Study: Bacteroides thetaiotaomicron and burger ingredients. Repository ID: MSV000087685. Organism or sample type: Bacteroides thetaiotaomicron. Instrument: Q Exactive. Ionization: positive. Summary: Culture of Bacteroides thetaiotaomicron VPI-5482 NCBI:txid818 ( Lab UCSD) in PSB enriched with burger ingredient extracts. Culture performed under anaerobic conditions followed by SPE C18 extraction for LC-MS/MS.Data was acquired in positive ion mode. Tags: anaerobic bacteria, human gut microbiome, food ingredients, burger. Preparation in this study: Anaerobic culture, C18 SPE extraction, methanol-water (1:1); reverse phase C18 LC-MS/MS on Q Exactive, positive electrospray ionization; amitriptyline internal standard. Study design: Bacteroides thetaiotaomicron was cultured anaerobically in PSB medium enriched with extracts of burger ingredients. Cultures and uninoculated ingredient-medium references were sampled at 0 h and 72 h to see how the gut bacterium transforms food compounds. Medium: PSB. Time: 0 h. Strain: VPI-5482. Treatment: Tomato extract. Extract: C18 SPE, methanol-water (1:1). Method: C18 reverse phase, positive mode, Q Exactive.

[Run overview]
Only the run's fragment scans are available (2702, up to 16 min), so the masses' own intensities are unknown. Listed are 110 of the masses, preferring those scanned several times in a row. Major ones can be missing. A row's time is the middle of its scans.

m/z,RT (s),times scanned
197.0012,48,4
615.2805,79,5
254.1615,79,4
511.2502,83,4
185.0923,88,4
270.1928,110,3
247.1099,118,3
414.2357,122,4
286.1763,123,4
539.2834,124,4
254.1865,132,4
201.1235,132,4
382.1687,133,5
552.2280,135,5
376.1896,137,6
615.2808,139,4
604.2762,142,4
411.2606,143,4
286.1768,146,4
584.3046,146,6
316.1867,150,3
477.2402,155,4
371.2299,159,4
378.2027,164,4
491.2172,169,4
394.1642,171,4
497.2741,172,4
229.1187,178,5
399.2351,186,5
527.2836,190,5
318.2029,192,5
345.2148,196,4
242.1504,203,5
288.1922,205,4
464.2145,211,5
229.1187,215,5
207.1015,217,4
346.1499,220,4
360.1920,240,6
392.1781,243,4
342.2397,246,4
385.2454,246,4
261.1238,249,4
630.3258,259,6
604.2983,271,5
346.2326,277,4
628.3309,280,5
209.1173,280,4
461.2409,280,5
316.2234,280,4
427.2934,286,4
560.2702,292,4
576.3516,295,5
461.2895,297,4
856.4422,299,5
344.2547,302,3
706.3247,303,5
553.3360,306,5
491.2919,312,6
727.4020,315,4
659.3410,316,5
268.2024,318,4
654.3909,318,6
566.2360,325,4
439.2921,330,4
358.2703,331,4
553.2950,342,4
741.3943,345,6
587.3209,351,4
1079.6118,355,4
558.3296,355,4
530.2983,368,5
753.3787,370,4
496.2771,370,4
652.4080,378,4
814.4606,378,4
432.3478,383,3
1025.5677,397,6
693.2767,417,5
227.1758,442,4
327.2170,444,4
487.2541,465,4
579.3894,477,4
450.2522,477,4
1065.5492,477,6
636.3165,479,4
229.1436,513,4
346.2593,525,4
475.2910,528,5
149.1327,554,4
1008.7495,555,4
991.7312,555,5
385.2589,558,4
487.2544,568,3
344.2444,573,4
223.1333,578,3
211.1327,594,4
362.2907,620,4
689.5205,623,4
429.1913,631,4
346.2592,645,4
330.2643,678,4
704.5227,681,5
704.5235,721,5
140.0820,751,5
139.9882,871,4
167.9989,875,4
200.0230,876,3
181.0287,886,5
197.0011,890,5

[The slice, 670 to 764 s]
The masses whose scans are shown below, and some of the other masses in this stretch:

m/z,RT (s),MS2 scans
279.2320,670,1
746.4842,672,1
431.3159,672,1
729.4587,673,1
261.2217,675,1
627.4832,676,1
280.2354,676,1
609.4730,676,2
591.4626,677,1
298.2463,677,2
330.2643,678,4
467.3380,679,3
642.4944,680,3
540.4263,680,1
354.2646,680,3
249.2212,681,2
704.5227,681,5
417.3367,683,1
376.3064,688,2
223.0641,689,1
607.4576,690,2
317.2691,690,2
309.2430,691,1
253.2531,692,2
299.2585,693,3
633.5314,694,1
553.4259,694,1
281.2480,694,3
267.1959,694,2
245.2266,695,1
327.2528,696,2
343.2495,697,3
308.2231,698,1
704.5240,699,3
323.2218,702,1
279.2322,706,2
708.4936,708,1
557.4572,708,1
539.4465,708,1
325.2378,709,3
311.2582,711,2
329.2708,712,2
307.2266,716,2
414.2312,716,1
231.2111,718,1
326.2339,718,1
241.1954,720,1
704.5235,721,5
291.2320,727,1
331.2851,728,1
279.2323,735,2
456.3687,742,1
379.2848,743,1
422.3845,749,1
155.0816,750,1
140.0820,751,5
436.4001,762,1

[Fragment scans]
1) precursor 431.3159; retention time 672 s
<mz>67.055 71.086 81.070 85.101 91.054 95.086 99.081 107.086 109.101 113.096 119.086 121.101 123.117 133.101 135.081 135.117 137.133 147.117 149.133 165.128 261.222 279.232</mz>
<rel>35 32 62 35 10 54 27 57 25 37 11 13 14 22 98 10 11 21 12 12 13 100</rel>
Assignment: Ion formula C27H43O4+; adduct and structure open. Confidence 0.99.
Annotated peaks: 279.232 = C18H31O2+ (C9H12O2 lost); 261.222 = C18H29O+ (C9H14O3 lost); 165.128 = C11H17O+; 149.133 = C11H17+; 147.117 = C11H15+; 137.133 = C10H17+; 135.117 = C10H15+; 135.081 = C9H11O+; 133.101 = C10H13+; 123.117 = C9H15+; 121.101 = C9H13+; 119.086 = C9H11+; 113.096 = C7H13O+; 109.101 = C8H13+; 107.086 = C8H11+; 99.081 = C6H11O+; 95.086 = C7H11+; 91.054 = C7H7+; 85.101 = C6H13+; 81.070 = C6H9+; 71.086 = C5H11+; 67.055 = C5H7+

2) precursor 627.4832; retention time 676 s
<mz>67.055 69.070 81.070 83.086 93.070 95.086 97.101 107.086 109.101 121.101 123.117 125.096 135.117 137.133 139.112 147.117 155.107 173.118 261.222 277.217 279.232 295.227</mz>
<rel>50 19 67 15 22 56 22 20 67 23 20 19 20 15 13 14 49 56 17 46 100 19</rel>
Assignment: Tentative formulas, best first: C36H67O8+, score 0.83. The first would be C36H66O8 as [M+H]+. Assuming C36H67O8+: peaks explained: 295.227 C18H31O3+, 279.232 C18H31O2+, 277.217 C18H29O2+, 261.222 C18H29O+, 173.118 C9H17O3+, 155.107 C9H15O2+, 147.117 C11H15+, 139.112 C9H15O+, 137.133 C10H17+, 135.117 C10H15+, 125.096 C8H13O+, 123.117 C9H15+, 121.101 C9H13+, 109.101 C8H13+, 107.086 C8H11+, 97.101 C7H13+, 95.086 C7H11+, 93.070 C7H9+, 83.086 C6H11+, 81.070 C6H9+, 69.070 C5H9+, 67.055 C5H7+. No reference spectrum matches.

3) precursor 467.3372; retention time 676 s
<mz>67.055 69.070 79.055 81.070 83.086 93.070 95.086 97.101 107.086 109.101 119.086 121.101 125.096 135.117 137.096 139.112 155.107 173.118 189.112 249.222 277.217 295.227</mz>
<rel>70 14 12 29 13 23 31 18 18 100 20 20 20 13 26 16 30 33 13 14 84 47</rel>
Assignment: Ion formula probably C27H47O6+. Confidence 0.60.
Annotated peaks: 295.227 = C18H31O3+ (C9H16O3 lost); 277.217 = C18H29O2+ (C9H18O4 lost); 249.222 = C17H29O+; 189.112 = C9H17O4+; 173.118 = C9H17O3+; 155.107 = C9H15O2+; 139.112 = C9H15O+; 137.096 = C9H13O+; 135.117 = C10H15+; 125.096 = C8H13O+; 121.101 = C9H13+; 119.086 = C9H11+; 109.101 = C8H13+; 107.086 = C8H11+; 97.101 = C7H13+; 95.086 = C7H11+; 93.070 = C7H9+; 83.086 = C6H11+; 81.070 = C6H9+; 79.055 = C6H7+; 69.070 = C5H9+; 67.055 = C5H7+

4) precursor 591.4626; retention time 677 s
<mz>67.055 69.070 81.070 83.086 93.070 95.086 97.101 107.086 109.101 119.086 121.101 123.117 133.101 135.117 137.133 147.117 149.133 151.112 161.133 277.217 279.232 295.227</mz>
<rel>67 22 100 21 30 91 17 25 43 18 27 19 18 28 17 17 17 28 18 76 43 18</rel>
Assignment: Ion formula C36H63O6+; adduct and structure open. Confidence 0.99.
Annotated peaks: 295.227 = C18H31O3+; 279.232 = C18H31O2+; 277.217 = C18H29O2+; 161.133 = C12H17+; 151.112 = C10H15O+; 149.133 = C11H17+; 147.117 = C11H15+; 137.133 = C10H17+; 135.117 = C10H15+; 133.101 = C10H13+; 123.117 = C9H15+; 121.101 = C9H13+; 119.086 = C9H11+; 109.101 = C8H13+; 107.086 = C8H11+; 97.101 = C7H13+; 95.086 = C7H11+; 93.070 = C7H9+; 83.086 = C6H11+; 81.070 = C6H9+; 69.070 = C5H9+; 67.055 = C5H7+

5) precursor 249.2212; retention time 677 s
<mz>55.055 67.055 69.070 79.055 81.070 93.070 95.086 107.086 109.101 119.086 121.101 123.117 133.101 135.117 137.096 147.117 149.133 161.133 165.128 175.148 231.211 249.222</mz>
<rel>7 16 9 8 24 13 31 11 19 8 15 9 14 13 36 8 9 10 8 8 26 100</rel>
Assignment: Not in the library, but it fragments like b-Caryophyllene oxide (C=C1CCC2OC2(C)CCC2C1CC2(C)C) offset by +28.0313 = +C2H4. Formula C17H28O, [M+H]+. The link is tentative.
Annotated peaks: 249.222 = C17H29O+ precursor; 231.211 = C17H27+ (H2O lost); 175.148 = C13H19+ (C4H10O lost); 165.128 = C11H17O+ (C6H12 lost); 161.133 = C12H17+ (C5H12O lost); 149.133 = C11H17+ (C6H12O lost); 147.117 = C11H15+ (C6H14O lost); 137.096 = C9H13O+ (C8H16 lost); 135.117 = C10H15+ (C7H14O lost); 133.101 = C10H13+ (C7H16O lost); 123.117 = C9H15+ (C8H14O lost); 121.101 = C9H13+ (C8H16O lost); 119.086 = C9H11+ (C8H18O lost); 109.101 = C8H13+ (C9H16O lost); 107.086 = C8H11+ (C9H18O lost); 95.086 = C7H11+ (C10H18O lost); 93.070 = C7H9+ (C10H20O lost); 81.070 = C6H9+ (C11H20O lost); 79.055 = C6H7+ (C11H22O lost); 69.070 = C5H9+ (C12H20O lost); 67.055 = C5H7+ (C12H22O lost); 55.055 = C4H7+ (C13H22O lost)

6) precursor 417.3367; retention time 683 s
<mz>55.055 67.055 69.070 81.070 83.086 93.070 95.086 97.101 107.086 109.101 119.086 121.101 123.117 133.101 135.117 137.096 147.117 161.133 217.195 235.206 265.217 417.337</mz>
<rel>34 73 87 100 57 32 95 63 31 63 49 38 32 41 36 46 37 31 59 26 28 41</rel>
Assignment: Ion formula C27H45O3+; adduct and structure open. Confidence 1.00.
Annotated peaks: 417.337 = C27H45O3+ precursor; 265.217 = C17H29O2+ (C10H16O lost); 235.206 = C16H27O+ (C11H18O2 lost); 217.195 = C16H25+; 161.133 = C12H17+; 147.117 = C11H15+; 137.096 = C9H13O+; 135.117 = C10H15+; 133.101 = C10H13+; 123.117 = C9H15+; 121.101 = C9H13+; 119.086 = C9H11+; 109.101 = C8H13+; 107.086 = C8H11+; 97.101 = C7H13+; 95.086 = C7H11+; 93.070 = C7H9+; 83.086 = C6H11+; 81.070 = C6H9+; 69.070 = C5H9+; 67.055 = C5H7+; 55.055 = C4H7+

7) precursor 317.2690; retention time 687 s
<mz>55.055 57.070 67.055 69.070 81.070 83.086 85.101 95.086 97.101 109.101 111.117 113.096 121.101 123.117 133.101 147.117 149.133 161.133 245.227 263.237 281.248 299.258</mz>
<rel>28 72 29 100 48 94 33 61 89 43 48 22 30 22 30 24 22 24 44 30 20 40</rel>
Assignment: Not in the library, but it fragments like FA 18:1 offset by +34.0055 = +H2O2. So [M+H]+ of C18H36O4. Treat the relationship as a lead only.
Annotated peaks: 299.258 = C18H35O3+ (H2O lost); 281.248 = C18H33O2+ (2 H2O lost); 149.133 = C11H17+; 133.101 = C10H13+; 123.117 = C9H15+; 121.101 = C9H13+; 113.096 = C7H13O+; 111.117 = C8H15+; 109.101 = C8H13+; 97.101 = C7H13+; 95.086 = C7H11+; 85.101 = C6H13+; 83.086 = C6H11+; 81.070 = C6H9+; 69.070 = C5H9+; 67.055 = C5H7+; 57.070 = C4H9+; 55.055 = C4H7+

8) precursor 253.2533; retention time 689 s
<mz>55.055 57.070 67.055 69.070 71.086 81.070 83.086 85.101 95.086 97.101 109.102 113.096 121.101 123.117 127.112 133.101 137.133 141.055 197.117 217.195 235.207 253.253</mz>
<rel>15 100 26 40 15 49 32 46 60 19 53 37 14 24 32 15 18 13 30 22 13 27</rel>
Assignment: Ion formula C17H33O+; adduct and structure open. Confidence 0.98.
Annotated peaks: 253.253 = C17H33O+ precursor; 137.133 = C10H17+ (C7H16O lost); 127.112 = C8H15O+ (C9H18 lost); 123.117 = C9H15+ (C8H18O lost); 121.101 = C9H13+; 113.096 = C7H13O+ (C10H20 lost); 109.102 = C8H13+ (C9H20O lost); 97.101 = C7H13+ (C10H20O lost); 95.086 = C7H11+ (C10H22O lost); 85.101 = C6H13+ (C11H20O lost); 83.086 = C6H11+ (C11H22O lost); 81.070 = C6H9+ (C11H24O lost); 71.086 = C5H11+ (C12H22O lost); 69.070 = C5H9+ (C12H24O lost); 67.055 = C5H7+ (C12H26O lost); 57.070 = C4H9+ (C13H24O lost); 55.055 = C4H7+ (C13H26O lost)

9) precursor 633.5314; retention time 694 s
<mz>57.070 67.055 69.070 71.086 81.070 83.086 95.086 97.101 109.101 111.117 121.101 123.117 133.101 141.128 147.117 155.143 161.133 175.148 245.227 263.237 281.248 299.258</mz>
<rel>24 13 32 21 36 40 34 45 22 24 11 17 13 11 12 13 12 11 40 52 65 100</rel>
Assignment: Appears at about the same time as scan 7, and together they fit one molecule, C18H36O4, as [M+H]+ there and [2M+H]+ here. So this ion is probably C36H73O8+.
Annotated peaks: 299.258 = C18H35O3+; 281.248 = C18H33O2+; 263.237 = C18H31O+; 245.227 = C18H29+; 175.148 = C13H19+; 161.133 = C12H17+; 155.143 = C10H19O+; 147.117 = C11H15+; 141.128 = C9H17O+; 133.101 = C10H13+; 123.117 = C9H15+; 121.101 = C9H13+; 111.117 = C8H15+; 109.101 = C8H13+; 97.101 = C7H13+; 95.086 = C7H11+; 83.086 = C6H11+; 81.070 = C6H9+; 71.086 = C5H11+; 69.070 = C5H9+; 67.055 = C5H7+; 57.070 = C4H9+

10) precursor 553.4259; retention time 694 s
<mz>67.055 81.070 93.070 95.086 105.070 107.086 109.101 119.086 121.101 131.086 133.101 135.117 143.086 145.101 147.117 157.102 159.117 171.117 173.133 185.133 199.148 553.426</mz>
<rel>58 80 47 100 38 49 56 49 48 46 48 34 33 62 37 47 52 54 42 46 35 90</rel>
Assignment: Ion formula probably C36H57O4+. Confidence 0.52.
Annotated peaks: 553.426 = C36H57O4+ precursor; 199.148 = C15H19+; 185.133 = C14H17+; 173.133 = C13H17+; 171.117 = C13H15+; 159.117 = C12H15+; 157.102 = C12H13+; 147.117 = C11H15+; 145.101 = C11H13+; 143.086 = C11H11+; 135.117 = C10H15+; 133.101 = C10H13+; 131.086 = C10H11+; 121.101 = C9H13+; 119.086 = C9H11+; 109.101 = C8H13+; 107.086 = C8H11+; 105.070 = C8H9+; 95.086 = C7H11+; 93.070 = C7H9+; 81.070 = C6H9+; 67.055 = C5H7+

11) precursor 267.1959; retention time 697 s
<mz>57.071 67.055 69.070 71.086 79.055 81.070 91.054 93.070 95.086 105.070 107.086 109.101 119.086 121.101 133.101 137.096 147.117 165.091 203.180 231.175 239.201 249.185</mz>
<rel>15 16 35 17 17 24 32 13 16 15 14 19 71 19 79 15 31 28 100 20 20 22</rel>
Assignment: Ion formula C16H27O3+; adduct and structure open. Confidence 0.99.
Annotated peaks: 249.185 = C16H25O2+ (H2O lost); 239.201 = C15H27O2+ (CO lost); 231.175 = C16H23O+ (2 H2O lost); 203.180 = C15H23+ (CH2O2 + H2O lost); 165.091 = C10H13O2+ (C6H14O lost); 147.117 = C11H15+ (C5H12O3 lost); 137.096 = C9H13O+ (C7H14O2 lost); 133.101 = C10H13+ (C6H14O3 lost); 121.101 = C9H13+ (C7H14O3 lost); 119.086 = C9H11+ (C7H16O3 lost); 109.101 = C8H13+ (C8H14O3 lost); 107.086 = C8H11+ (C8H16O3 lost); 105.070 = C8H9+ (C8H18O3 lost); 95.086 = C7H11+ (C9H16O3 lost); 93.070 = C7H9+ (C9H18O3 lost); 91.054 = C7H7+ (C9H20O3 lost); 81.070 = C6H9+ (C10H18O3 lost); 79.055 = C6H7+ (C10H20O3 lost); 71.086 = C5H11+ (C11H16O3 lost); 69.070 = C5H9+ (C11H18O3 lost); 67.055 = C5H7+; 57.071 = C4H9+

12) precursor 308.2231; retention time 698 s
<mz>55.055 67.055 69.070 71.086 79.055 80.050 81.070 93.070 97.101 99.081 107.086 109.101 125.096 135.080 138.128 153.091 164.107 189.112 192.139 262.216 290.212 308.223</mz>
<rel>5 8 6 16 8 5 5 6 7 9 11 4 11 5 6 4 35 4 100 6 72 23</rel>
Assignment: C18H30NO3+; most likely C18H29NO3 as [M+H]+. No structure assigned. Confidence 0.93.
Annotated peaks: 308.223 = C18H30NO3+ precursor; 290.212 = C18H28NO2+ (H2O lost); 192.139 = C12H18NO+ (C6H12O2 lost); 164.107 = C10H14NO+ (C8H16O2 lost); 153.091 = C9H13O2+ (C9H17NO lost); 138.128 = C9H16N+ (C9H14O3 lost); 135.080 = C9H11O+ (C9H19NO2 lost); 125.096 = C8H13O+ (C10H17NO2 lost); 109.101 = C8H13+ (C10H17NO3 lost); 107.086 = C8H11+; 99.081 = C6H11O+; 97.101 = C7H13+; 93.070 = C7H9+; 81.070 = C6H9+; 80.050 = C5H6N+; 79.055 = C6H7+; 71.086 = C5H11+; 69.070 = C5H9+; 67.055 = C5H7+; 55.055 = C4H7+

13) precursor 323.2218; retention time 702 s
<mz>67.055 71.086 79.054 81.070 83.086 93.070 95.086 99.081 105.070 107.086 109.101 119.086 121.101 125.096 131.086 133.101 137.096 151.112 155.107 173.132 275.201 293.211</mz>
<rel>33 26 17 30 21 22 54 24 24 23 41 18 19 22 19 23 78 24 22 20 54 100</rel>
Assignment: Level 4: C19H31O4+.
Annotated peaks: 293.211 = C18H29O3+ (CH2O lost); 275.201 = C18H27O2+ (CH4O2 lost); 173.132 = C13H17+ (C6H14O4 lost); 155.107 = C9H15O2+ (C10H16O2 lost); 151.112 = C10H15O+ (C9H16O3 lost); 137.096 = C9H13O+ (C10H18O3 lost); 133.101 = C10H13+ (C9H18O4 lost); 131.086 = C10H11+ (C9H20O4 lost); 125.096 = C8H13O+ (C11H18O3 lost); 121.101 = C9H13+; 119.086 = C9H11+; 109.101 = C8H13+; 107.086 = C8H11+; 105.070 = C8H9+; 99.081 = C6H11O+; 95.086 = C7H11+; 93.070 = C7H9+; 83.086 = C6H11+; 81.070 = C6H9+; 79.054 = C6H7+; 71.086 = C5H11+; 67.055 = C5H7+

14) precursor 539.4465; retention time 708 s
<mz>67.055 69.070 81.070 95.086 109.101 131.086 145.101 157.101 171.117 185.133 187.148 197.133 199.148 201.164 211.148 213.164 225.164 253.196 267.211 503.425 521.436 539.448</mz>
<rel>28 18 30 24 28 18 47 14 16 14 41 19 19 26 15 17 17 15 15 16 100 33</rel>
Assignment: Ion formula probably C36H59O3+. Confidence 0.78.
Annotated peaks: 539.448 = C36H59O3+ precursor; 521.436 = C36H57O2+ (H2O lost); 503.425 = C36H55O+ (2 H2O lost); 267.211 = C20H27+; 253.196 = C19H25+; 225.164 = C17H21+; 213.164 = C16H21+; 211.148 = C16H19+; 201.164 = C15H21+; 199.148 = C15H19+; 197.133 = C15H17+; 187.148 = C14H19+; 185.133 = C14H17+; 171.117 = C13H15+; 157.101 = C12H13+; 145.101 = C11H13+; 131.086 = C10H11+; 109.101 = C8H13+; 95.086 = C7H11+; 81.070 = C6H9+; 69.070 = C5H9+; 67.055 = C5H7+

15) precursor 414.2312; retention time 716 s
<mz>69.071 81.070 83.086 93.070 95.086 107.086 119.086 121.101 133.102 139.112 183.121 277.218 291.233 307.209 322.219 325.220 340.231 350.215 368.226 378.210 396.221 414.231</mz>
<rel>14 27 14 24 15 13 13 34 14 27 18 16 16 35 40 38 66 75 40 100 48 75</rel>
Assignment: Ion formula C21H36NO5S+; adduct and structure open. Confidence 0.98.
Annotated peaks: 414.231 = C21H36NO5S+ precursor; 396.221 = C21H34NO4S+ (H2O lost); 378.210 = C21H32NO3S+ (2 H2O lost); 368.226 = C20H34NO3S+ (CH2O2 lost); 350.215 = C20H32NO2S+ (CH2O2 + H2O lost); 340.231 = C19H34NO2S+ (C2H2O3 lost); 325.220 = C19H33O2S+ (C2H3NO3 lost); 322.219 = C19H32NOS+ (C2H4O4 lost); 307.209 = C19H31OS+ (C2H5NO4 lost); 183.121 = C11H19S+; 139.112 = C9H15O+; 133.102 = C10H13+; 121.101 = C9H13+; 119.086 = C9H11+; 107.086 = C8H11+; 95.086 = C7H11+; 93.070 = C7H9+; 83.086 = C6H11+; 81.070 = C6H9+; 69.071 = C5H9+

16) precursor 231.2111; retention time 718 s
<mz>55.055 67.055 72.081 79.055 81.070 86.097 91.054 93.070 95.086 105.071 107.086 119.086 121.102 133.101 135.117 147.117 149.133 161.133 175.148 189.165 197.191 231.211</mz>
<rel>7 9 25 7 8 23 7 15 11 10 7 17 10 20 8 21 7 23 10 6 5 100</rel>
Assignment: Neutral losses: C3H6 to 189.165, C4H8 to 175.148. By mass alone: 161.133 C12H17+, 149.133 C11H17+, 147.117 C11H15+, 135.117 C10H15+, 133.101 C10H13+, 121.102 C9H13+, 119.086 C9H11+, 107.086 C8H11+, 105.071 C8H9+, 95.086 C7H11+, 93.070 C7H9+, 91.054 C7H7+, 81.070 C6H9+, 79.055 C6H7+. Formula: undetermined. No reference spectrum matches.

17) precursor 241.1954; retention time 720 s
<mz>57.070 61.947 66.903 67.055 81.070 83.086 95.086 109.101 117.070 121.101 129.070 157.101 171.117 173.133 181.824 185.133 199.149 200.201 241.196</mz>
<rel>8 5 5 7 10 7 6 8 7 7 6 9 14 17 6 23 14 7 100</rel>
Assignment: Ion formula C18H25+; adduct and structure open. Confidence 0.98.
Annotated peaks: 241.196 = C18H25+ precursor; 199.149 = C15H19+ (C3H6 lost); 185.133 = C14H17+ (C4H8 lost); 173.133 = C13H17+ (C5H8 lost); 171.117 = C13H15+ (C5H10 lost); 157.101 = C12H13+ (C6H12 lost); 129.070 = C10H9+ (C8H16 lost); 121.101 = C9H13+ (C9H12 lost); 117.070 = C9H9+ (C9H16 lost); 109.101 = C8H13+ (C10H12 lost); 95.086 = C7H11+ (C11H14 lost); 83.086 = C6H11+ (C12H14 lost); 81.070 = C6H9+ (C12H16 lost); 67.055 = C5H7+ (C13H18 lost); 57.070 = C4H9+ (C14H16 lost)

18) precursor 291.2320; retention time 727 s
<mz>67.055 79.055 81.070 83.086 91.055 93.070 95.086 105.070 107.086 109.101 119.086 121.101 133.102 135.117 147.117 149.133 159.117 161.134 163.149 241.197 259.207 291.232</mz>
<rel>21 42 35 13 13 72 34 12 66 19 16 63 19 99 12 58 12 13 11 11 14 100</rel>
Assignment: Ion formula C19H31O2+; adduct and structure open. Confidence 1.00. Class: Fatty Acyls.
Annotated peaks: 291.232 = C19H31O2+ precursor; 259.207 = C18H27O+ (CH4O lost); 163.149 = C12H19+ (C7H12O2 lost); 161.134 = C12H17+ (C7H14O2 lost); 159.117 = C12H15+ (C7H16O2 lost); 149.133 = C11H17+ (C8H14O2 lost); 147.117 = C11H15+ (C8H16O2 lost); 135.117 = C10H15+ (C9H16O2 lost); 133.102 = C10H13+ (C9H18O2 lost); 121.101 = C9H13+ (C10H18O2 lost); 119.086 = C9H11+ (C10H20O2 lost); 109.101 = C8H13+ (C11H18O2 lost); 107.086 = C8H11+ (C11H20O2 lost); 105.070 = C8H9+ (C11H22O2 lost); 95.086 = C7H11+ (C12H20O2 lost); 93.070 = C7H9+ (C12H22O2 lost); 91.055 = C7H7+; 83.086 = C6H11+; 81.070 = C6H9+; 79.055 = C6H7+; 67.055 = C5H7+

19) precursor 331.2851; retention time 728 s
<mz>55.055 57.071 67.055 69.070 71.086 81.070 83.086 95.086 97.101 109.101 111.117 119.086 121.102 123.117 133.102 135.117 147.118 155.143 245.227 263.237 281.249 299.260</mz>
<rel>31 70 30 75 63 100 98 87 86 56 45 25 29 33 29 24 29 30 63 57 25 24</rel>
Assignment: Level 3: related to the [M+CH3OH+H]+ ion of Nephromopsic acid, CCCCCCCCCCCCCC1OC(=O)C(C)C1C(=O)O, with -CO (-27.9949 Da). That gives C18H34O3 ([M+CH3OH+H]+). The formula is firmer than the structure.
Annotated peaks: 263.237 = C18H31O+; 245.227 = C18H29+; 147.118 = C11H15+; 135.117 = C10H15+; 133.102 = C10H13+; 123.117 = C9H15+; 121.102 = C9H13+; 119.086 = C9H11+; 111.117 = C8H15+; 109.101 = C8H13+; 97.101 = C7H13+; 95.086 = C7H11+; 83.086 = C6H11+; 81.070 = C6H9+; 71.086 = C5H11+; 69.070 = C5H9+; 67.055 = C5H7+; 57.071 = C4H9+; 55.055 = C4H7+

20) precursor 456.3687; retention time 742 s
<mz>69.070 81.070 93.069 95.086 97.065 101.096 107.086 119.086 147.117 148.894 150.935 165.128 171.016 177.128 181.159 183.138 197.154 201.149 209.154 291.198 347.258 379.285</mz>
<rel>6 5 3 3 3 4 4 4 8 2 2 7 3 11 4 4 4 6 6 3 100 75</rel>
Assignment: Tentative formulas, best first: C26H50NO5+, score 0.57. Assuming C26H50NO5+: peaks explained: 379.285 C23H39O4+, 209.154 C13H21O2+, 201.149 C11H21O3+, 197.154 C12H21O2+, 181.159 C12H21O+, 177.128 C12H17O+, 165.128 C11H17O+, 147.117 C11H15+, 81.070 C6H9+, 69.070 C5H9+. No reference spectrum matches.

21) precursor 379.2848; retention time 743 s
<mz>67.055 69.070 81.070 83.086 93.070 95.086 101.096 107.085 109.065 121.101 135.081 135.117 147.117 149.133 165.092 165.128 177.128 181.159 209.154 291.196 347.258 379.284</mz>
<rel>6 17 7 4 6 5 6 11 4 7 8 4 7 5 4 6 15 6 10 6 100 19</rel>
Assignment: Ion formula C23H39O4+; adduct and structure open. Confidence 0.99.
Annotated peaks: 379.284 = C23H39O4+ precursor; 347.258 = C22H35O3+ (CH4O lost); 291.196 = C18H27O3+ (C5H12O lost); 209.154 = C13H21O2+ (C10H18O2 lost); 181.159 = C12H21O+ (C11H18O3 lost); 177.128 = C12H17O+; 165.128 = C11H17O+; 165.092 = C10H13O2+; 149.133 = C11H17+; 147.117 = C11H15+; 135.117 = C10H15+; 135.081 = C9H11O+; 121.101 = C9H13+; 109.065 = C7H9O+; 107.085 = C8H11+; 101.096 = C6H13O+; 95.086 = C7H11+; 93.070 = C7H9+; 83.086 = C6H11+; 81.070 = C6H9+; 69.070 = C5H9+; 67.055 = C5H7+

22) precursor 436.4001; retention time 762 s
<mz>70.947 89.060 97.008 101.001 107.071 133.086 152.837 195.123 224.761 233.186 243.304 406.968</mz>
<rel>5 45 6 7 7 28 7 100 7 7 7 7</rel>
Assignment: C24H54NO5+; most likely C24H50O5 as [M+NH4]+. No structure assigned. Confidence 0.94. Class: Organooxygen compounds.
Annotated peaks: 195.123 = C8H19O5+; 107.071 = C4H11O3+
Possible structures for C24H50O5 [M+NH4]+ (probability): 51% 2-[2-[2-(2-hexadecoxyethoxy)ethoxy]ethoxy]ethanol, CCCCCCCCCCCCCCCCOCCOCCOCCOCCO; 49% not listed

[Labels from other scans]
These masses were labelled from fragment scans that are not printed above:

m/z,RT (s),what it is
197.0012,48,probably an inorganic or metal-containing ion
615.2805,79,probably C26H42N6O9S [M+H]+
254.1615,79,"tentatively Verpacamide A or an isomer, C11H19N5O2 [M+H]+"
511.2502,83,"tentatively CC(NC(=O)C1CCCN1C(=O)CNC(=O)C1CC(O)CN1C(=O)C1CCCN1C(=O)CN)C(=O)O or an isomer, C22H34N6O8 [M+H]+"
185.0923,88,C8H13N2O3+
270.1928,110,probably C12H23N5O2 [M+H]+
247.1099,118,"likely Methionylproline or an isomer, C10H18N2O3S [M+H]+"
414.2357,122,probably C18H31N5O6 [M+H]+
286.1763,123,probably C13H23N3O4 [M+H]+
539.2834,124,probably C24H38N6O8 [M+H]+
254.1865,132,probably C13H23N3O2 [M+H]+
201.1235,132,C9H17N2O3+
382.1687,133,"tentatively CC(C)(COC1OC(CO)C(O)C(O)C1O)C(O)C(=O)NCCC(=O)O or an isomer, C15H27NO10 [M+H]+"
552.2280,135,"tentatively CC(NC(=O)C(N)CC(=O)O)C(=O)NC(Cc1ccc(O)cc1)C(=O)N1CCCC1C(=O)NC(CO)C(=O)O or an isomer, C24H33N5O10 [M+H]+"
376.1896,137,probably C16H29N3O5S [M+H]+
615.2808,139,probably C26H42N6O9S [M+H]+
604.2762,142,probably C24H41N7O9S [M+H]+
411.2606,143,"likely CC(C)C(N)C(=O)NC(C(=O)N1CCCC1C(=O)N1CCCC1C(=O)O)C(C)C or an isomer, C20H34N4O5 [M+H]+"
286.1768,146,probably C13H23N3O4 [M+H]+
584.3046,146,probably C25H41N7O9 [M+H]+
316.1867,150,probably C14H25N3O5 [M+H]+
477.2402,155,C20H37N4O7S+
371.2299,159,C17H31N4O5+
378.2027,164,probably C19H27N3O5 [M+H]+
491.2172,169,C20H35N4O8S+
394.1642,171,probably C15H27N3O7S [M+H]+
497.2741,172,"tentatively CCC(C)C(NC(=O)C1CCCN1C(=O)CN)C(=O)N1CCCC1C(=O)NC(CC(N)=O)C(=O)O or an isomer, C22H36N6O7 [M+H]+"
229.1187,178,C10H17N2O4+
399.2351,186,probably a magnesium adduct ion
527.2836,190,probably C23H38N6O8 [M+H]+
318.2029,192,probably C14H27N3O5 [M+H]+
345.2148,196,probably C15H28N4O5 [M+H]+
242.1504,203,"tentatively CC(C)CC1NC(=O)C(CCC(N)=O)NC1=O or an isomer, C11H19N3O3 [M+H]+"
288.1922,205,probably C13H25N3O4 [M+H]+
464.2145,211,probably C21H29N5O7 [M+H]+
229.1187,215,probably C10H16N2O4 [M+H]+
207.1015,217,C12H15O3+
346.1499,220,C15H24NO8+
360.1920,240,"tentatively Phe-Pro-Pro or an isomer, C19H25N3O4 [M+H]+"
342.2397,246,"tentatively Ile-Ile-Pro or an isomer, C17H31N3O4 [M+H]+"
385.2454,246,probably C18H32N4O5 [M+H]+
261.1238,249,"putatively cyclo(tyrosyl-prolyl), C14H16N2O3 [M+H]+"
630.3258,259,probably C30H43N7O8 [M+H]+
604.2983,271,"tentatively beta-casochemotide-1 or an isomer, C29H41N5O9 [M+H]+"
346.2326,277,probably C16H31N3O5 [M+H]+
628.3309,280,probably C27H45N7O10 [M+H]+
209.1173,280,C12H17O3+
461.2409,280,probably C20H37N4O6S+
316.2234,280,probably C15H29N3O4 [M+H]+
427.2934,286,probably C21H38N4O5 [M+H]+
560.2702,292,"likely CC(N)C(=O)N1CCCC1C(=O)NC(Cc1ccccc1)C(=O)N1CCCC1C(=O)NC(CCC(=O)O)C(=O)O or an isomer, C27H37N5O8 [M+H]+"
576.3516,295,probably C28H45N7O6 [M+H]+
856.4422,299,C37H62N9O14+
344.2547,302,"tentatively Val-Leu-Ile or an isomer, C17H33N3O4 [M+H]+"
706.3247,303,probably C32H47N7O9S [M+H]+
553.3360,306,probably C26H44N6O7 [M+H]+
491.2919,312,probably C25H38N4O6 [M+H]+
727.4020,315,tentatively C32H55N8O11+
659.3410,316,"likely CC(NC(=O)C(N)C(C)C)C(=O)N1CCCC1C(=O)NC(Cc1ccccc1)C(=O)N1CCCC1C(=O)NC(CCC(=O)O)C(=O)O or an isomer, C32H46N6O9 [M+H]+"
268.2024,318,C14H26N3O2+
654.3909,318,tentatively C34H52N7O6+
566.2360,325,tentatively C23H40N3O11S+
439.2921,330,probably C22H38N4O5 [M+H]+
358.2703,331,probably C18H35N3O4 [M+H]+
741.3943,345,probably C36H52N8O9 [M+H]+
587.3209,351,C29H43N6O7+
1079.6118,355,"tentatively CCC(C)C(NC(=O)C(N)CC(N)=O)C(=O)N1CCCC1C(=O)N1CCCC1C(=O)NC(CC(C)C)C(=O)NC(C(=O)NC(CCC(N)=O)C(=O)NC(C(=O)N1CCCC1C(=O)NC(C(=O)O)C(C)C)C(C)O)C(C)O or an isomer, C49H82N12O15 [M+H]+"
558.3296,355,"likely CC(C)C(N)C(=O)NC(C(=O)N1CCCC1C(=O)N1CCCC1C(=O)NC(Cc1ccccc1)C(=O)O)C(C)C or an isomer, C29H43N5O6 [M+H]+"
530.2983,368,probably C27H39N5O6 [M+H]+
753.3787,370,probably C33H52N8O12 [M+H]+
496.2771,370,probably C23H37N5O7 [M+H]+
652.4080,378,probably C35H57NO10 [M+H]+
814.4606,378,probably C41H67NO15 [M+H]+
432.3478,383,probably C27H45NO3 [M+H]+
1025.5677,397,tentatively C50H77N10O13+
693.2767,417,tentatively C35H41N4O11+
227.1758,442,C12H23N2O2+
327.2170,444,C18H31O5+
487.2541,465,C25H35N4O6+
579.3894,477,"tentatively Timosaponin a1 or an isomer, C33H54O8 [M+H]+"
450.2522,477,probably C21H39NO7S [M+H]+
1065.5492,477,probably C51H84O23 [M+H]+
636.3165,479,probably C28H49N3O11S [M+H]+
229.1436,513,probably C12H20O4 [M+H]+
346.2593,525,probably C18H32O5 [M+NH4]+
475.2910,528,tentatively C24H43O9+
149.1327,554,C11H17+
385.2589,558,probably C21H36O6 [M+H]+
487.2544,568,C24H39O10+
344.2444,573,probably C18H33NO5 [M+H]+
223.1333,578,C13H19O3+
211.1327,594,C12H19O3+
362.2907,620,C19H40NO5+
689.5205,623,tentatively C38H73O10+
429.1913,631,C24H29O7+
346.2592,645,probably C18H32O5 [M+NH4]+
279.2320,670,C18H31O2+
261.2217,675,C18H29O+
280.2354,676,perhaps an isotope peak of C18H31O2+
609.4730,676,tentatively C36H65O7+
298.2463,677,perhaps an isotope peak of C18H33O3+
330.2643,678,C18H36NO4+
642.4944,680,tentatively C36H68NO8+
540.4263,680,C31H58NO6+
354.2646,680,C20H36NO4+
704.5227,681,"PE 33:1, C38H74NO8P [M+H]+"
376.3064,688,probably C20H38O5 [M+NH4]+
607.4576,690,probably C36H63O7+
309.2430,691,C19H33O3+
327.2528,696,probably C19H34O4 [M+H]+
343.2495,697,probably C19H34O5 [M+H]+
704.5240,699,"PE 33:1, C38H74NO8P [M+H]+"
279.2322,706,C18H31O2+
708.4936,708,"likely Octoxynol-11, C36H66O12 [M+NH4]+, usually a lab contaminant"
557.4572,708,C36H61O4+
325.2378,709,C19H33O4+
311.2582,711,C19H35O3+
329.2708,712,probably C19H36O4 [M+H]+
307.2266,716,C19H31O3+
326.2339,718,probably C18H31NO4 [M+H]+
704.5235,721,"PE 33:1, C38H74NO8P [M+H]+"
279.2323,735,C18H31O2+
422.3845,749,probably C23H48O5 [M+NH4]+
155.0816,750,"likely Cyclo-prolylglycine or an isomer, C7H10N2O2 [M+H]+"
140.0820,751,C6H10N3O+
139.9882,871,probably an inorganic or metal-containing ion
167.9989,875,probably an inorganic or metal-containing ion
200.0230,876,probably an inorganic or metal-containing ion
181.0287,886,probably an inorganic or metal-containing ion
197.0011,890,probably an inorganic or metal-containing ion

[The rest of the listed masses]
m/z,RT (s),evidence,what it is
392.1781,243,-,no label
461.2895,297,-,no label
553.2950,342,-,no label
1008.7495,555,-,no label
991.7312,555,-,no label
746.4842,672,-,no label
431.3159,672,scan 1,C27H43O4+
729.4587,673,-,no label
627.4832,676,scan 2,no label
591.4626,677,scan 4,C36H63O6+
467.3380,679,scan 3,tentatively C27H47O6+
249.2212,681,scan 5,probably C17H28O [M+H]+
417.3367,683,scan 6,C27H45O3+
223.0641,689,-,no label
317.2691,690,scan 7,probably C18H36O4 [M+H]+
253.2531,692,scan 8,C17H33O+
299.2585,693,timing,probably [M+H-H2O]+ of the molecule that gives 317.2691 (C18H36O4)
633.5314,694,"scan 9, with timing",probably [2M+H]+ of the molecule that gives 317.2691 (C18H36O4)
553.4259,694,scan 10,tentatively C36H57O4+
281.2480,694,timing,probably [M+H-2H2O]+ of the molecule that gives 317.2691 (C18H36O4)
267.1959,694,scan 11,C16H27O3+
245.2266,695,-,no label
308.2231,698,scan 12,probably C18H29NO3 [M+H]+
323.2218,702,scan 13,C19H31O4+
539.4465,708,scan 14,tentatively C36H59O3+
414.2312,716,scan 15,C21H36NO5S+
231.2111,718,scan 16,no label
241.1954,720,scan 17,C18H25+
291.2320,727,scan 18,C19H31O2+
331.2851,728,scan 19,probably C18H34O3 [M+CH3OH+H]+
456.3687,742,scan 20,no label
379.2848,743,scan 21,C23H39O4+
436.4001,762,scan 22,probably C24H50O5 [M+NH4]+

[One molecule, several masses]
- At 690 s, 4 masses probably come from one molecule, C18H36O4: 317.2691 [M+H]+, 299.2585 [M+H-H2O]+, 281.2480 [M+H-2H2O]+ and 633.5314 [2M+H]+.